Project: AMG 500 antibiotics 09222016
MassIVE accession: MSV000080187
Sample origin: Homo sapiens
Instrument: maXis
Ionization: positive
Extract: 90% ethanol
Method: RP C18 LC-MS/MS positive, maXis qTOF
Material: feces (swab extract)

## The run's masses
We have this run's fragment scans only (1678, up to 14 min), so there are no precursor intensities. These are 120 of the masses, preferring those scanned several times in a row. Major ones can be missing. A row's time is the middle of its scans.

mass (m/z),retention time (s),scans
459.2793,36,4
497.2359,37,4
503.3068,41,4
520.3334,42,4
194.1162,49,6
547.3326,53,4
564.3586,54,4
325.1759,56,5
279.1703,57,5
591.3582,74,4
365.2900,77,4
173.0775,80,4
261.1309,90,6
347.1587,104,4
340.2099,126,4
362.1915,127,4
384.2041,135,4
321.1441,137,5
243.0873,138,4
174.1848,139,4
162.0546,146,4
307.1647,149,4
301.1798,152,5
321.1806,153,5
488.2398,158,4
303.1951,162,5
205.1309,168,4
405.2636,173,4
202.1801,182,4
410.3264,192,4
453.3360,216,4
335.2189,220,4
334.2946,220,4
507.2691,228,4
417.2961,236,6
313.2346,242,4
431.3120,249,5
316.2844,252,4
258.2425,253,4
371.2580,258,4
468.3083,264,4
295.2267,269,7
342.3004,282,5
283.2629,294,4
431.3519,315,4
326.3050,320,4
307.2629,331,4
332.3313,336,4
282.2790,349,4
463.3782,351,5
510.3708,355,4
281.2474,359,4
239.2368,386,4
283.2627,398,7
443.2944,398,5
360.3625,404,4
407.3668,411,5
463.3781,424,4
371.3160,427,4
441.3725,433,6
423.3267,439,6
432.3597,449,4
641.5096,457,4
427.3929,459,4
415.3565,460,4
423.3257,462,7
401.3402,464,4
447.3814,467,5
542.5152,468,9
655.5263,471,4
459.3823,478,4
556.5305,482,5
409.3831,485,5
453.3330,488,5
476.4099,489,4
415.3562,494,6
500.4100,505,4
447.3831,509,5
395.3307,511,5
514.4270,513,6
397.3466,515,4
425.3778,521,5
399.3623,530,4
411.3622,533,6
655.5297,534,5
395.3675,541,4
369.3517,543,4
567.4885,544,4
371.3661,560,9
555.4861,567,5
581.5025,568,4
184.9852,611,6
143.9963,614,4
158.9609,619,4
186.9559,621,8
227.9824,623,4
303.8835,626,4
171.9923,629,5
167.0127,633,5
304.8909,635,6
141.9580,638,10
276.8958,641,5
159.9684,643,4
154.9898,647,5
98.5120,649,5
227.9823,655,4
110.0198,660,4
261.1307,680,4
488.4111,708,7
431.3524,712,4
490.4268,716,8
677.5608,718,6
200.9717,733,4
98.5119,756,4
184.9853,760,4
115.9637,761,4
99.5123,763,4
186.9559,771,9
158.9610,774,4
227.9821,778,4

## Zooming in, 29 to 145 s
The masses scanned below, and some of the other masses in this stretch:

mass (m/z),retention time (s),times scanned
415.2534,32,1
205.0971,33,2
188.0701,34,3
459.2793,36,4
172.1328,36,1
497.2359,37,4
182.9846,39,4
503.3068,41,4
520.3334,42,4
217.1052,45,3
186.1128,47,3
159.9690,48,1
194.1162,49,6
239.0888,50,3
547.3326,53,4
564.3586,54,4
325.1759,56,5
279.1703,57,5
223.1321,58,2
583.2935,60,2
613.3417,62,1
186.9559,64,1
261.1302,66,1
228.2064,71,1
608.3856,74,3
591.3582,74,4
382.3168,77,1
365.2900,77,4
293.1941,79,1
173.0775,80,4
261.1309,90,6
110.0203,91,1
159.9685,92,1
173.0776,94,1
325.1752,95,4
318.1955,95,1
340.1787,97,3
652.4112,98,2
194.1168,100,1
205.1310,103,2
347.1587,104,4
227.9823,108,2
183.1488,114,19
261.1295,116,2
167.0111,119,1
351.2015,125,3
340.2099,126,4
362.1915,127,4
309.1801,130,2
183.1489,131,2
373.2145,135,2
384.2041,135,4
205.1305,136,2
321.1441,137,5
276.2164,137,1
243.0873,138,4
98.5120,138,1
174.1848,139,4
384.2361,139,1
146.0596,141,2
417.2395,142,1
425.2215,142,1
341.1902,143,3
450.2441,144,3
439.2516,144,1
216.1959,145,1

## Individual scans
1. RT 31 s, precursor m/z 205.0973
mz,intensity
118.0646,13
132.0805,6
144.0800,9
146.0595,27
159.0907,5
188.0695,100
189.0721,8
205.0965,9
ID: Assigned product ions: 188.0695 C11H10NO2+, 146.0595 C9H8NO+, 118.0646 C8H8N+. Putatively Tryptophan (C11H12N2O2, [M+H]+): NC(Cc1c[nH]c2ccccc12)C(=O)O The isomer O=C(O)CNCc1c[nH]c2ccccc12 fits about as well. Class: Organoheterocyclic compounds > Indoles and derivatives.

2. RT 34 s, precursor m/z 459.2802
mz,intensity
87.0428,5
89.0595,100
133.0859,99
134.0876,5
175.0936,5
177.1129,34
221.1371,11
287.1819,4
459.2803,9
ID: Likely decaethylene glycol, OCCOCCOCCOCCOCCOCCOCCOCCOCCOCCO (C20H42O11, [M+H]+). Estimated probability 0.79. Likely class: Organooxygen compounds. This scan alone may not settle the call.
Chance of each structure for C20H42O11 [M+H]+: decaethylene glycol, OCCOCCOCCOCCOCCOCCOCCOCCOCCOCCO (0.79); none of these (0.21)

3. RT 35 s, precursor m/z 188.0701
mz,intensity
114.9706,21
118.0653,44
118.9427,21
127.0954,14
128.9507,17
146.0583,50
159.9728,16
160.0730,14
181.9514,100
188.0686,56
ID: Appears at about the same time as scan 1, and the two masses fit one molecule, C11H12N2O2, as [M+H]+ there and [M+H-NH3]+ here. That would make the ion C11H10NO2+.

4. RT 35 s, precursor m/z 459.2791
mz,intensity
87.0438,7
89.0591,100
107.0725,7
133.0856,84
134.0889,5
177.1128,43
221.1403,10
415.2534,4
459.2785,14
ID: Likely decaethylene glycol, OCCOCCOCCOCCOCCOCCOCCOCCOCCOCCO (C20H42O11, [M+H]+). Estimated probability 0.79. Likely class: Organooxygen compounds. This scan alone may not settle the call.
Chance of each structure for C20H42O11 [M+H]+: decaethylene glycol, OCCOCCOCCOCCOCCOCCOCCOCCOCCOCCO (0.79); none of these (0.21)

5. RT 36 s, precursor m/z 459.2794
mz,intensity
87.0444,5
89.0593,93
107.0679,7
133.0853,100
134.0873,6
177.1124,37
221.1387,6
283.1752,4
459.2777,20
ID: Likely decaethylene glycol, OCCOCCOCCOCCOCCOCCOCCOCCOCCOCCO (C20H42O11, [M+H]+). Estimated probability 0.79. Likely class: Organooxygen compounds. This scan alone may not settle the call.
Chance of each structure for C20H42O11 [M+H]+: decaethylene glycol, OCCOCCOCCOCCOCCOCCOCCOCCOCCOCCO (0.79); none of these (0.21)

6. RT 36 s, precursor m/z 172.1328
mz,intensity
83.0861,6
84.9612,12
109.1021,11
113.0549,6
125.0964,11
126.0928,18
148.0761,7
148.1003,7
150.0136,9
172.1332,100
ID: Fragments: 125.0964 C8H13O+, 83.0861 C6H11+. Best ion formula, uncertain: C9H18NO2+.

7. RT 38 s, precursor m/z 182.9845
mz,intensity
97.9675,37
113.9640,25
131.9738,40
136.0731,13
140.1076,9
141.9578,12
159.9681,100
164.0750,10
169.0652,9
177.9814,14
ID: Reads as inorganic or metal-containing ion. Estimated probability 0.80.

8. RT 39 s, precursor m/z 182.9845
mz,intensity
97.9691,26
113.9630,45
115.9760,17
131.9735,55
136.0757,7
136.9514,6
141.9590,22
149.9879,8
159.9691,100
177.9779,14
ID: Reads as inorganic or metal-containing ion. Estimated probability 0.80.

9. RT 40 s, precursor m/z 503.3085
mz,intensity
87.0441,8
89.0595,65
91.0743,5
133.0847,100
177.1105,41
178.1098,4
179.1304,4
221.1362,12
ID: Likely undecaethylene glycol, OCCOCCOCCOCCOCCOCCOCCOCCOCCOCCOCCO (C22H46O12, [M+H]+). Estimated probability 0.76. Likely class: Organooxygen compounds. This scan alone may not settle the call.
Chance of each structure for C22H46O12 [M+H]+: undecaethylene glycol, OCCOCCOCCOCCOCCOCCOCCOCCOCCOCCOCCO (0.76); none of these (0.24)

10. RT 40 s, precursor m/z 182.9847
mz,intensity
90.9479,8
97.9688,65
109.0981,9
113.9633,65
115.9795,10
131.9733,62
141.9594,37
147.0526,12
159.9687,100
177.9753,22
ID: Reads as inorganic or metal-containing ion. Estimated probability 0.80.

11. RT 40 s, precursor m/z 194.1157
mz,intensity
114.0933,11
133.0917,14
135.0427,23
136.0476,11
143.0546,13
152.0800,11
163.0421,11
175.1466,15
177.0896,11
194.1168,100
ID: Losses from the precursor: NH3 to 177.0896, C3H9N to 135.0427. No formula scored well. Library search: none.

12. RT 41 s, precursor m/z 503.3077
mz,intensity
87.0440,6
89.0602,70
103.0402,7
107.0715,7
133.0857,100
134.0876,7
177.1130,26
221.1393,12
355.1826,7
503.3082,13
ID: Likely undecaethylene glycol, OCCOCCOCCOCCOCCOCCOCCOCCOCCOCCOCCO (C22H46O12, [M+H]+). Estimated probability 0.78. Likely class: Organooxygen compounds. This scan alone may not settle the call.
Chance of each structure for C22H46O12 [M+H]+: undecaethylene glycol, OCCOCCOCCOCCOCCOCCOCCOCCOCCOCCOCCO (0.78); none of these (0.22)

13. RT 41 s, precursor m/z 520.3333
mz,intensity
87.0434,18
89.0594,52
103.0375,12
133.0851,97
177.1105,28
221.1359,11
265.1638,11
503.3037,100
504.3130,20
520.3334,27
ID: Comes out with scan 9, and the two masses fit one molecule, C22H46O12, as [M+H]+ there and [M+NH4]+ here. Losses from the precursor: NH3 to 503.3037. Fragments: 503.3037 C22H47O12+, 133.0851 C6H13O3+, 89.0594 C4H9O2+. Likely undecaethylene glycol, OCCOCCOCCOCCOCCOCCOCCOCCOCCOCCOCCO (C22H46O12, [M+NH4]+). Estimated probability 0.82. Likely class: Organooxygen compounds.
Chance of each structure for C22H46O12 [M+NH4]+: undecaethylene glycol, OCCOCCOCCOCCOCCOCCOCCOCCOCCOCCOCCO (0.82); none of these (0.18)

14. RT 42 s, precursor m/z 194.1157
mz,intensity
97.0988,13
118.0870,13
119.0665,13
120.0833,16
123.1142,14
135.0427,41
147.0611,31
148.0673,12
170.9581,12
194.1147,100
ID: Losses from the precursor: C3H9N to 135.0427. No formula scored well. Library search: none.

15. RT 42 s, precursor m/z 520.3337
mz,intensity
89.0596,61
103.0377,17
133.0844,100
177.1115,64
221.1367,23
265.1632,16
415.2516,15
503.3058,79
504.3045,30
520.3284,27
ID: Comes out with scan 9, and the two masses fit one molecule, C22H46O12, as [M+H]+ there and [M+NH4]+ here. The ion is then C22H50NO12+.

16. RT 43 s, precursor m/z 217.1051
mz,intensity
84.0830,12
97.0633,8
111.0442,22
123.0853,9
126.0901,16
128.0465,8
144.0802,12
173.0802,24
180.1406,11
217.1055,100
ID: Best ion formula, uncertain: C9H14N4NaO+. This scan alone may not settle the call.

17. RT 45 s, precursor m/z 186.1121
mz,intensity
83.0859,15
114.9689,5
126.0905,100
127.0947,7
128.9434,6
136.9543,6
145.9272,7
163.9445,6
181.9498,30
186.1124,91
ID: Losses from the precursor: C2H4O2 to 126.0905. Peaks explained: 126.0905 C7H12NO+, 83.0859 C6H11+. C9H16NO3+; most likely C9H15NO3 as [M+H]+. No structure assigned. Estimated probability 0.82.

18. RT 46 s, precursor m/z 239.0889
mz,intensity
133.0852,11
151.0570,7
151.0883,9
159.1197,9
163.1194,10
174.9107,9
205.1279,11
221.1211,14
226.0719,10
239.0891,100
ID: Best ion formula, uncertain: C10H16NaO5+. Another ion of the same compound would help confirm this.

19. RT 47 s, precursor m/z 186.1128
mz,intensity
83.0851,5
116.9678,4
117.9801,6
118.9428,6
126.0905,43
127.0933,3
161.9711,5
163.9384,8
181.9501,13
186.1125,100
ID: Losses from the precursor: C2H4O2 to 126.0905. Fragments: 126.0905 C7H12NO+, 83.0851 C6H11+. Best ion formula, uncertain: C9H16NO3+. Estimated probability 0.60.

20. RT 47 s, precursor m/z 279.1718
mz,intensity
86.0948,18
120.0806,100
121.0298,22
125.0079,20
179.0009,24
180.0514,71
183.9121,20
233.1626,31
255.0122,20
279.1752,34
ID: Fragments with one fitting formula: 120.0806 C8H10N+. Commonly read as 120.0806 (phenylalanine immonium), though other structures fit. No formula scored well. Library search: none.

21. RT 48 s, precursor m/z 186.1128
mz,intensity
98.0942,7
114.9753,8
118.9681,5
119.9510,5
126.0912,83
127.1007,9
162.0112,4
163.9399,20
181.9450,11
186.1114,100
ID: Losses from the precursor: C2H4O2 to 126.0912. Best ion formula, uncertain: C9H16NO3+. Estimated probability 0.61.

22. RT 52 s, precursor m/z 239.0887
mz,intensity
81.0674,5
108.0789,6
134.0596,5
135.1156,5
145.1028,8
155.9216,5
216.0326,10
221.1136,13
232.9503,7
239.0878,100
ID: Best ion formula, uncertain: C10H16NaO5+. Another ion of the same compound would help confirm this.

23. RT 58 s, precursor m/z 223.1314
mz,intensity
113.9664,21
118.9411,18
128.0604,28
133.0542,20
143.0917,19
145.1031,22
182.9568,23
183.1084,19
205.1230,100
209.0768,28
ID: Best ion formula, uncertain: C13H19O3+. This scan alone may not settle the call. Some main peaks are unassigned, so the spectrum may be mixed.

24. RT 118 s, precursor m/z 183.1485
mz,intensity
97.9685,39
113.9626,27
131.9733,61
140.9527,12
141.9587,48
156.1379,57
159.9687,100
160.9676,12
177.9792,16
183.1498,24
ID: Losses from the precursor: HCN to 156.1379. C10H19N2O+; most likely C10H18N2O as [M+H]+. No structure assigned. Some main peaks are unassigned, so the spectrum may be mixed.

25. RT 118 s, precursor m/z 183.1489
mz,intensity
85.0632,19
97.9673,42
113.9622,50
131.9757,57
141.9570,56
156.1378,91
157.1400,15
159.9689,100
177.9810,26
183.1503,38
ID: Losses from the precursor: HCN to 156.1378. C10H19N2O+; most likely C10H18N2O as [M+H]+. No structure assigned. Some main peaks are unassigned, so the spectrum may be mixed.

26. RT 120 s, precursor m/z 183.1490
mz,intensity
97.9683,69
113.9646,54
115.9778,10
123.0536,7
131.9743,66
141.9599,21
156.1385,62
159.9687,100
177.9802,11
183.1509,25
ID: Losses from the precursor: HCN to 156.1385. C10H19N2O+; most likely C10H18N2O as [M+H]+. No structure assigned. Some main peaks are unassigned, so the spectrum may be mixed.

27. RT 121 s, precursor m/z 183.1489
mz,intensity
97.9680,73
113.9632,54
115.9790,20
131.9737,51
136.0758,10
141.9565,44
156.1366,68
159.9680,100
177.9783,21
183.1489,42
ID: Losses from the precursor: HCN to 156.1366. Ion formula C10H19N2O+; adduct and structure open. This scan alone may not settle the call. Some main peaks are unassigned, so the spectrum may be mixed.

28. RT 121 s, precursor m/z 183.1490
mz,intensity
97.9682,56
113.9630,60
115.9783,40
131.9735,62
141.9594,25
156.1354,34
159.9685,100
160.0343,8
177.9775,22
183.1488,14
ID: Reads as inorganic or metal-containing ion. Estimated probability 0.80.

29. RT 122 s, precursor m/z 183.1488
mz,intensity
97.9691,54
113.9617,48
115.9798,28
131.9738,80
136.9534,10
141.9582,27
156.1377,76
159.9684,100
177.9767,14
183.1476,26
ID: Losses from the precursor: HCN to 156.1377. C10H19N2O+; most likely C10H18N2O as [M+H]+. No structure assigned. Some main peaks are unassigned, so the spectrum may be mixed.

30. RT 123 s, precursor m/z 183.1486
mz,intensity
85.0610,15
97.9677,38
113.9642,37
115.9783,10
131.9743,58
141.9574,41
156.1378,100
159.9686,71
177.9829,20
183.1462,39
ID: Losses from the precursor: HCN to 156.1378. C10H19N2O+; most likely C10H18N2O as [M+H]+. No structure assigned. Some main peaks are unassigned, so the spectrum may be mixed.

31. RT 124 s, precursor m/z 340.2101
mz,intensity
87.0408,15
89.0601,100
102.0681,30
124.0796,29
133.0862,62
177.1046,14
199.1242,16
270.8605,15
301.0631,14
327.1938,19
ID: Fragments with one fitting formula: 89.0601 C4H9O2+. Commonly read as 89.0601 (polyethylene glycol unit), though other structures fit. No formula scored well. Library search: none.

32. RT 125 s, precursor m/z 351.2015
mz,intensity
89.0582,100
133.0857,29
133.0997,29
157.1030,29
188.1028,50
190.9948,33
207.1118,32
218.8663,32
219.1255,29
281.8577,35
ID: Best ion formula, uncertain: C16H31O8+. This scan alone may not settle the call. Some main peaks are unassigned, so the spectrum may be mixed.

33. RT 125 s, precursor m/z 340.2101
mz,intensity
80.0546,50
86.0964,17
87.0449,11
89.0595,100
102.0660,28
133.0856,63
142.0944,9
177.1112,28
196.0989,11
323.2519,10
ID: Fragments with one fitting formula: 133.0856 C6H13O3+, 89.0595 C4H9O2+, 86.0964 C5H12N+. Commonly read as 133.0856 (polyethylene glycol unit), 89.0595 (polyethylene glycol unit), 86.0964 (leucine or isoleucine immonium), though other structures fit. No formula scored well. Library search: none.

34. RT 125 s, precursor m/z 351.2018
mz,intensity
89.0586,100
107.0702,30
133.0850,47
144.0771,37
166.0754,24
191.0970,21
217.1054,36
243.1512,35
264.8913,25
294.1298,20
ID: Best ion formula, uncertain: C16H31O8+. This scan alone may not settle the call. Some main peaks are unassigned, so the spectrum may be mixed.

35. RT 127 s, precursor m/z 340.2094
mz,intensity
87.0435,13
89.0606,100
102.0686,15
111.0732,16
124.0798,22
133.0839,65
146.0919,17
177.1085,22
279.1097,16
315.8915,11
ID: Fragments with one fitting formula: 146.0919 C5H12N3O2+, 87.0435 C4H7O2+. No formula scored well. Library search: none.

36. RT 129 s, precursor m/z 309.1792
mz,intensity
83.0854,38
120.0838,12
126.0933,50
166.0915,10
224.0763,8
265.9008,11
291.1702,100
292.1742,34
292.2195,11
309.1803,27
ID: Best ion formula, uncertain: C16H25N2O4+. This scan alone may not settle the call. Estimated probability 0.67.

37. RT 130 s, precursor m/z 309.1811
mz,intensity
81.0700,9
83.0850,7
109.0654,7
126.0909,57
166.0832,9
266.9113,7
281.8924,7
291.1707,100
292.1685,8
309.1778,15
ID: Losses from the precursor: H2O to 291.1707. Assigned ions: 126.0909 C7H12NO+, 109.0654 C7H9O+, 83.0850 C6H11+, 81.0700 C6H9+. C16H25N2O4+; most likely C16H24N2O4 as [M+H]+. No structure assigned.

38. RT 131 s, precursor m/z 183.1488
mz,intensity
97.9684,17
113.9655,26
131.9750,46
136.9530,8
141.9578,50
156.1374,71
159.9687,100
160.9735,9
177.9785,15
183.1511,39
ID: Losses from the precursor: HCN to 156.1374. C10H19N2O+; most likely C10H18N2O as [M+H]+. No structure assigned. Some main peaks are unassigned, so the spectrum may be mixed.

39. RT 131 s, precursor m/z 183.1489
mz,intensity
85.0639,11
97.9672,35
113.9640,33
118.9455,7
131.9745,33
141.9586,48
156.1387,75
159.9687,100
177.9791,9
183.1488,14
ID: Losses from the precursor: HCN to 156.1387. Ion formula C10H19N2O+; adduct and structure open. This scan alone may not settle the call. Some main peaks are unassigned, so the spectrum may be mixed.

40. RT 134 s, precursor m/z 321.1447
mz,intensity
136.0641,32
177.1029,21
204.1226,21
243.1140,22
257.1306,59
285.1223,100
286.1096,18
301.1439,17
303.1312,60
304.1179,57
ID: Losses from the precursor: NH3 to 304.1179, 2 H2O to 285.1223. Assigned product ions: 304.1179 C16H18NO5+, 285.1223 C16H17N2O3+. Ion formula C16H21N2O5+; adduct and structure open.

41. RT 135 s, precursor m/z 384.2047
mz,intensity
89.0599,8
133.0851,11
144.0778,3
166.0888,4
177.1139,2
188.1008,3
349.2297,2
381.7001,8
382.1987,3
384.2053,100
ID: Fragments with one fitting formula: 89.0599 C4H9O2+. Commonly read as 89.0599 (polyethylene glycol unit), though other structures fit. No formula scored well. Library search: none.

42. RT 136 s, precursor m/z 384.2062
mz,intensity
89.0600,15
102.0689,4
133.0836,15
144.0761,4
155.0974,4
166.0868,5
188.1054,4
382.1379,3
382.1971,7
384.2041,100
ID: Fragments with one fitting formula: 144.0761 C5H10N3O2+, 89.0600 C4H9O2+. Commonly read as 89.0600 (polyethylene glycol unit), though other structures fit. No formula scored well. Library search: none.

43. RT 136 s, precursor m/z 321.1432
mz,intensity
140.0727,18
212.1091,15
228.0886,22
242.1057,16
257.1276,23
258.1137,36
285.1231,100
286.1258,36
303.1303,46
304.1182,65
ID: Losses from the precursor: CH2O2 + H2O to 257.1276. Best ion formula, uncertain: C16H21N2O5+. This scan alone may not settle the call. Estimated probability 0.84.

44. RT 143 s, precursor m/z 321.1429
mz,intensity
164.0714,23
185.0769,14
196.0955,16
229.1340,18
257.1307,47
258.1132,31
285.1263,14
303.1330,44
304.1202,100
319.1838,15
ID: Best ion formula, uncertain: C16H21N2O5+. This scan alone may not settle the call.

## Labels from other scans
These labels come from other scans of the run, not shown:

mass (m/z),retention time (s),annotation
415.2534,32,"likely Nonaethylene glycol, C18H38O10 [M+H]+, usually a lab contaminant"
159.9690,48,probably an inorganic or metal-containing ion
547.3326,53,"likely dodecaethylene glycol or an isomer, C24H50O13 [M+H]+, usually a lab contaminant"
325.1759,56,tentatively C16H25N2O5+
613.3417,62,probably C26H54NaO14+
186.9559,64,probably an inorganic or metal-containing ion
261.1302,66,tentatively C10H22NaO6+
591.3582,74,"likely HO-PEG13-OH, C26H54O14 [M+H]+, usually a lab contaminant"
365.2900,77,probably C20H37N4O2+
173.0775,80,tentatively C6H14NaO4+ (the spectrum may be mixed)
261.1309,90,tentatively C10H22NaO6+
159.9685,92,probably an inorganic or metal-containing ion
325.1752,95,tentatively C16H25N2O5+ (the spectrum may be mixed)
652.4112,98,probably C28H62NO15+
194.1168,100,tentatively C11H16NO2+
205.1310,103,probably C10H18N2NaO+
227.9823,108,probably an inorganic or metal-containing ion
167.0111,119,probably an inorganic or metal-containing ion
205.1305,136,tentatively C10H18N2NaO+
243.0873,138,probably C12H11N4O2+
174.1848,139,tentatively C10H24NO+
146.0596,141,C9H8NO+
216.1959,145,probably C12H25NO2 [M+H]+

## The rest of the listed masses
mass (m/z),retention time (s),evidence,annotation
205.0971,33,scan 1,"putatively Tryptophan or an isomer, C11H12N2O2 [M+H]+"
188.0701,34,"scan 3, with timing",probably [M+H-NH3]+ of the molecule that gives 205.0971 (putatively Tryptophan or an isomer)
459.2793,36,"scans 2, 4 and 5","likely decaethylene glycol, C20H42O11 [M+H]+, usually a lab contaminant"
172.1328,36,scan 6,tentatively C9H18NO2+
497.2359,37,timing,"probably [M+K]+ of the molecule that gives 459.2793 (likely decaethylene glycol), usually a lab contaminant"
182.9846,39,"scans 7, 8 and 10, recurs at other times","probably an inorganic or metal-containing ion (perhaps background, or a peak's tail)"
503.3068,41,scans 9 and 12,"likely undecaethylene glycol, C22H46O12 [M+H]+, usually a lab contaminant"
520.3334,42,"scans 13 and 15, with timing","probably [M+NH4]+ of the molecule that gives 503.3068 (likely undecaethylene glycol), usually a lab contaminant"
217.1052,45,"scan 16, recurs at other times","tentatively C9H14N4NaO+ (perhaps background, or a peak's tail)"
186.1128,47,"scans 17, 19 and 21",probably C9H15NO3 [M+H]+
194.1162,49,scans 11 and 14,not assigned
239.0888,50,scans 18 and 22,tentatively C10H16NaO5+
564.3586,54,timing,"probably [M+NH4]+ of the molecule that gives 547.3326 (likely dodecaethylene glycol or an isomer), usually a lab contaminant"
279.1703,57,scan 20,not assigned
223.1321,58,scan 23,tentatively C13H19O3+ (the spectrum may be mixed)
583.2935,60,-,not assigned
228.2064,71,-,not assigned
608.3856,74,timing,"probably [M+NH4]+ of the molecule that gives 591.3582 (likely HO-PEG13-OH), usually a lab contaminant"
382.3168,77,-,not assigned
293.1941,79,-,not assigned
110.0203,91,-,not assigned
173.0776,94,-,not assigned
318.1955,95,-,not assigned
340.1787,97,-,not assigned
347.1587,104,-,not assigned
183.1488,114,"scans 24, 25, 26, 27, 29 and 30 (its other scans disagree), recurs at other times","probably C10H18N2O [M+H]+ (the spectrum may be mixed) (perhaps background, or a peak's tail)"
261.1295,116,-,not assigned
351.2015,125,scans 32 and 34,tentatively C16H31O8+ (the spectrum may be mixed)
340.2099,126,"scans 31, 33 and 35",not assigned
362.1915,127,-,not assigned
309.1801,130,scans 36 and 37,probably C16H24N2O4 [M+H]+
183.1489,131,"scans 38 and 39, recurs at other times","probably C10H18N2O [M+H]+ (the spectrum may be mixed) (perhaps background, or a peak's tail)"
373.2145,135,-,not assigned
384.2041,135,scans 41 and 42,not assigned
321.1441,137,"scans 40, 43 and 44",probably C16H21N2O5+
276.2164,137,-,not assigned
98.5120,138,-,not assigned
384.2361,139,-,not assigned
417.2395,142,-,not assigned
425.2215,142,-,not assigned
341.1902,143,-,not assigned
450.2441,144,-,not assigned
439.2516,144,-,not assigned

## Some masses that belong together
- At 33 s, 2 masses probably come from one molecule, putatively Tryptophan or an isomer (C11H12N2O2): 205.0971 [M+H]+ and 188.0701 [M+H-NH3]+.
- At 36 s, 2 masses probably come from one molecule, likely decaethylene glycol (C20H42O11), usually a lab contaminant: 459.2793 [M+H]+ and 497.2359 [M+K]+.
- At 41 s, 2 masses probably come from one molecule, likely undecaethylene glycol (C22H46O12), usually a lab contaminant: 503.3068 [M+H]+ and 520.3334 [M+NH4]+.
- At 53 s, 2 masses probably come from one molecule, likely dodecaethylene glycol or an isomer (C24H50O13), usually a lab contaminant: 547.3326 [M+H]+ and 564.3586 [M+NH4]+.
- At 74 s, 2 masses probably come from one molecule, likely HO-PEG13-OH (C26H54O14), usually a lab contaminant: 591.3582 [M+H]+ and 608.3856 [M+NH4]+.